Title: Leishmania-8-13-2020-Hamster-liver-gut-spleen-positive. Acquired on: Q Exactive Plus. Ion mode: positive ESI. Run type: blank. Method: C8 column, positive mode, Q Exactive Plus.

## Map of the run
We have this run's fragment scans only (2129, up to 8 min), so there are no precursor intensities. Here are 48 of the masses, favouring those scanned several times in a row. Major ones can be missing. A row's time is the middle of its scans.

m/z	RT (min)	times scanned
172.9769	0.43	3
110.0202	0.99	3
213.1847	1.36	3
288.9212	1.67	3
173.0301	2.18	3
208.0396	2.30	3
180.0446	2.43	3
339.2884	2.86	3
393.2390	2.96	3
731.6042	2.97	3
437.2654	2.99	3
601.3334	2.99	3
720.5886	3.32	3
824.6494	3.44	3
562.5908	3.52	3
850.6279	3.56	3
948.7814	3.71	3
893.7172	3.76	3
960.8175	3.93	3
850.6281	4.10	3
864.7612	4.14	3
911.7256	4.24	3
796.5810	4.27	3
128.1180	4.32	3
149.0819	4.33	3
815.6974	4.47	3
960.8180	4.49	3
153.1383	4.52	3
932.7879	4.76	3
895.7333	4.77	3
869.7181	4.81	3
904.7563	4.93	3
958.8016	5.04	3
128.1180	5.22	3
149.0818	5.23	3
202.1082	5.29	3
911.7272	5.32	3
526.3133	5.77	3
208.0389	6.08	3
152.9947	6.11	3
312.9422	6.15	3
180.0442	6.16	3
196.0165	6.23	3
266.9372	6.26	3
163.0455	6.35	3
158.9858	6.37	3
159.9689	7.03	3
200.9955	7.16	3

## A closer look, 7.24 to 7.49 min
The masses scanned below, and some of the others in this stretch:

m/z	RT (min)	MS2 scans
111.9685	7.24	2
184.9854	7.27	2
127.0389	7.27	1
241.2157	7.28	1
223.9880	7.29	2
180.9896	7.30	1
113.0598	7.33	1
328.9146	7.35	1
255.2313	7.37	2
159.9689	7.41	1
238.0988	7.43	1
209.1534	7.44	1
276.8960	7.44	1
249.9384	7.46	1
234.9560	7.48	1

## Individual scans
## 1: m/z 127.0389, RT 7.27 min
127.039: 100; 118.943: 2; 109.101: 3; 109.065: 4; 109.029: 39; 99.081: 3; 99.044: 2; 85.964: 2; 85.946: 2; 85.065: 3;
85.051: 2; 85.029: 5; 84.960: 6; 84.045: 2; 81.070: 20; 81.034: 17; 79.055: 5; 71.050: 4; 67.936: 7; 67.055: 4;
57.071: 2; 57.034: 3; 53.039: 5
Ion formula C6H7O3+; adduct and structure open. (p = 1.00).
Peak assignments:
  53.039 = C4H5+ (C2H2O3 lost)
  57.034 = C3H5O+ (C3H2O2 lost)
  71.050 = C4H7O+ (C2O2 lost)
  81.034 = C5H5O+ (CH2O2 lost)
  85.029 = C4H5O2+ (C2H2O lost)
  99.044 = C5H7O2+ (CO lost)
  109.029 = C6H5O2+ (H2O lost)
  127.039 = C6H7O3+ (precursor)

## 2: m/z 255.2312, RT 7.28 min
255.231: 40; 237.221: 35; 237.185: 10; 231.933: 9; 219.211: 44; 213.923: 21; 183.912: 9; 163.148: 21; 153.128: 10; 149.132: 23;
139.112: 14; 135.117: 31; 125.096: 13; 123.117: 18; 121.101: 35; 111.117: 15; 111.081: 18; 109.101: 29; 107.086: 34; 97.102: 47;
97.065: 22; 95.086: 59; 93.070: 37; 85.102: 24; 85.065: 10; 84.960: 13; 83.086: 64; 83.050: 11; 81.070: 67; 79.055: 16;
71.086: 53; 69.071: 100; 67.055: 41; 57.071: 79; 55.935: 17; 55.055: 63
Ion formula C16H31O2+; adduct and structure open. (p = 1.00). Likely class: Fatty Acyls.
Peak assignments:
  55.055 = C4H7+
  57.071 = C4H9+
  67.055 = C5H7+
  69.071 = C5H9+
  71.086 = C5H11+
  79.055 = C6H7+
  81.070 = C6H9+
  83.050 = C5H7O+
  83.086 = C6H11+
  85.065 = C5H9O+
  85.102 = C6H13+
  93.070 = C7H9+
  95.086 = C7H11+
  97.065 = C6H9O+
  97.102 = C7H13+
  107.086 = C8H11+
  109.101 = C8H13+
  111.081 = C7H11O+
  111.117 = C8H15+
  121.101 = C9H13+
  123.117 = C9H15+
  125.096 = C8H13O+
  135.117 = C10H15+
  139.112 = C9H15O+
  153.128 = C10H17O+
  219.211 = C16H27+ (2 H2O lost)
  237.221 = C16H29O+ (H2O lost)
  255.231 = C16H31O2+ (precursor)

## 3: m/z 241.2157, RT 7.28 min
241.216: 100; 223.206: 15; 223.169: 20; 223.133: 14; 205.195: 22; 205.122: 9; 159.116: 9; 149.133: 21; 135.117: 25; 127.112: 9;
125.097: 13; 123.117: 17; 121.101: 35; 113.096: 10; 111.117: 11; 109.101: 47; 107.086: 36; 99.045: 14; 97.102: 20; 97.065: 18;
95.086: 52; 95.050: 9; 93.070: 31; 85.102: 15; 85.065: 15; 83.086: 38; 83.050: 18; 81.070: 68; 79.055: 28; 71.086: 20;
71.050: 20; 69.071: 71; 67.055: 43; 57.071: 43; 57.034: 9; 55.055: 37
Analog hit: FA 14:1 | [M+H]+ | delta +14.0157 | +CH2. So [M+H]+ of C15H28O2. Most simply one more CH2 (methylated form or homolog), position undetermined. Treat the relationship as a lead only.
Peak assignments:
  55.055 = C4H7+
  57.034 = C3H5O+
  57.071 = C4H9+
  67.055 = C5H7+
  69.071 = C5H9+
  71.050 = C4H7O+
  71.086 = C5H11+
  79.055 = C6H7+
  81.070 = C6H9+
  83.050 = C5H7O+
  83.086 = C6H11+
  85.065 = C5H9O+
  85.102 = C6H13+
  93.070 = C7H9+
  95.086 = C7H11+
  97.065 = C6H9O+
  97.102 = C7H13+
  107.086 = C8H11+
  109.101 = C8H13+
  111.117 = C8H15+
  113.096 = C7H13O+
  121.101 = C9H13+
  123.117 = C9H15+
  125.097 = C8H13O+
  127.112 = C8H15O+
  205.195 = C15H25+ (2 H2O lost)
  223.206 = C15H27O+ (H2O lost)
  241.216 = C15H29O2+ (precursor)

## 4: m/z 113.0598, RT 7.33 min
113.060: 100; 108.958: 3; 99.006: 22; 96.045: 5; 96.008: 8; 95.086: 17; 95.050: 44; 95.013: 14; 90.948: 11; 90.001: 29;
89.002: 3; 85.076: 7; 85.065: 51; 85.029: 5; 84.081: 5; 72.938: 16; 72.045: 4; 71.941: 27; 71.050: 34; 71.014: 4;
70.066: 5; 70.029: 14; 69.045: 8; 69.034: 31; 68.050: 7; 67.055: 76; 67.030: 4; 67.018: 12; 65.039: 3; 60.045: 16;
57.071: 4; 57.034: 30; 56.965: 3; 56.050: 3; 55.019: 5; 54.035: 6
Ion formula C6H9O2+; adduct and structure open. (p = 0.98).
Peak assignments:
  55.019 = C3H3O+ (C3H6O lost)
  57.034 = C3H5O+ (C3H4O lost)
  57.071 = C4H9+ (C2O2 lost)
  65.039 = C5H5+ (CH4O2 lost)
  67.018 = C4H3O+ (C2H6O lost)
  67.055 = C5H7+ (CH2O2 lost)
  69.034 = C4H5O+ (C2H4O lost)
  71.014 = C3H3O2+ (C3H6 lost)
  71.050 = C4H7O+ (C2H2O lost)
  85.029 = C4H5O2+ (C2H4 lost)
  85.065 = C5H9O+ (CO lost)
  95.050 = C6H7O+ (H2O lost)
  113.060 = C6H9O2+ (precursor)

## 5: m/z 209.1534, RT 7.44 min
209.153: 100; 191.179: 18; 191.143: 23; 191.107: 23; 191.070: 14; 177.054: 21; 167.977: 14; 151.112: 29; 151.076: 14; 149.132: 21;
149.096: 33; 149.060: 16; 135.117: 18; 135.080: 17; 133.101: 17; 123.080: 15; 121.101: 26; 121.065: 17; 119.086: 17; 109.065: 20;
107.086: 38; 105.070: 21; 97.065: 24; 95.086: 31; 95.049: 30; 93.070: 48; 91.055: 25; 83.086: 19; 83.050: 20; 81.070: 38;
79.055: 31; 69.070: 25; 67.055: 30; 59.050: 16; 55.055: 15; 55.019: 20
Ion formula C13H21O2+; adduct and structure open. (p = 1.00).
Peak assignments:
  55.019 = C3H3O+
  55.055 = C4H7+
  59.050 = C3H7O+
  67.055 = C5H7+
  69.070 = C5H9+
  79.055 = C6H7+
  81.070 = C6H9+
  83.050 = C5H7O+
  83.086 = C6H11+
  91.055 = C7H7+
  93.070 = C7H9+
  95.049 = C6H7O+
  95.086 = C7H11+
  97.065 = C6H9O+
  105.070 = C8H9+
  107.086 = C8H11+
  109.065 = C7H9O+
  119.086 = C9H11+ (C4H10O2 lost)
  121.065 = C8H9O+ (C5H12O lost)
  121.101 = C9H13+ (C4H8O2 lost)
  123.080 = C8H11O+ (C5H10O lost)
  133.101 = C10H13+ (C3H8O2 lost)
  135.080 = C9H11O+ (C4H10O lost)
  135.117 = C10H15+ (C3H6O2 lost)
  149.096 = C10H13O+ (C3H8O lost)
  149.132 = C11H17+ (C2H4O2 lost)
  151.076 = C9H11O2+ (C4H10 lost)
  151.112 = C10H15O+ (C3H6O lost)
  191.143 = C13H19O+ (H2O lost)
  209.153 = C13H21O2+ (precursor)

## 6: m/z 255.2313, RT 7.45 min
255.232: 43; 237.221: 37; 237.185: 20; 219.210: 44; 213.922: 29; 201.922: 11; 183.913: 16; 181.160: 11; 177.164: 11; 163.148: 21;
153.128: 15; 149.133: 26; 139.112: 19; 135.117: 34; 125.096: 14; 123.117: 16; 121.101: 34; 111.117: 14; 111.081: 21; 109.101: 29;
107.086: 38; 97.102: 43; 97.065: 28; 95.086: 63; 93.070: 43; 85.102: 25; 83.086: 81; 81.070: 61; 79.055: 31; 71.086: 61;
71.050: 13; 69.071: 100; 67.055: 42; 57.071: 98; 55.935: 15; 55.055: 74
Ion formula C16H31O2+; adduct and structure open. (p = 1.00). Likely class: Fatty Acyls.
Peak assignments:
  55.055 = C4H7+
  57.071 = C4H9+
  67.055 = C5H7+
  69.071 = C5H9+
  71.050 = C4H7O+
  71.086 = C5H11+
  79.055 = C6H7+
  81.070 = C6H9+
  83.086 = C6H11+
  85.102 = C6H13+
  93.070 = C7H9+
  95.086 = C7H11+
  97.065 = C6H9O+
  97.102 = C7H13+
  107.086 = C8H11+
  109.101 = C8H13+
  111.081 = C7H11O+
  111.117 = C8H15+
  121.101 = C9H13+
  123.117 = C9H15+
  125.096 = C8H13O+
  135.117 = C10H15+
  139.112 = C9H15O+
  153.128 = C10H17O+
  177.164 = C13H21+
  181.160 = C12H21O+ (C4H10O lost)
  237.221 = C16H29O+ (H2O lost)
  255.232 = C16H31O2+ (precursor)

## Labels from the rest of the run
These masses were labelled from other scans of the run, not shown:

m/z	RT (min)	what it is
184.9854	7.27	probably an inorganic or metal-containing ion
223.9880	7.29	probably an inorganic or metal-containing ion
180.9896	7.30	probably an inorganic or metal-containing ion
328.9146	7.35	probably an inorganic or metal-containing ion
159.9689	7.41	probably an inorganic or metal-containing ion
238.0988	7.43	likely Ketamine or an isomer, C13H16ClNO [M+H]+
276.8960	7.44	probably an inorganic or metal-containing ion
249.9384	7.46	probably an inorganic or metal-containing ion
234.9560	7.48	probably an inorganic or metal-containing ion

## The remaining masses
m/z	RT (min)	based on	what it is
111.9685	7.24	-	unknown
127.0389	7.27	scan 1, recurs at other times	C6H7O3+ (perhaps background, or a peak's tail)
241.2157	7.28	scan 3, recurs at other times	probably C15H28O2 [M+H]+ (perhaps background, or a peak's tail)
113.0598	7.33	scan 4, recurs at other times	C6H9O2+ (perhaps background, or a peak's tail)
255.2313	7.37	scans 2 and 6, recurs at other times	C16H31O2+ (perhaps background, or a peak's tail)
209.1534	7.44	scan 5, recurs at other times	C13H21O2+ (perhaps background, or a peak's tail)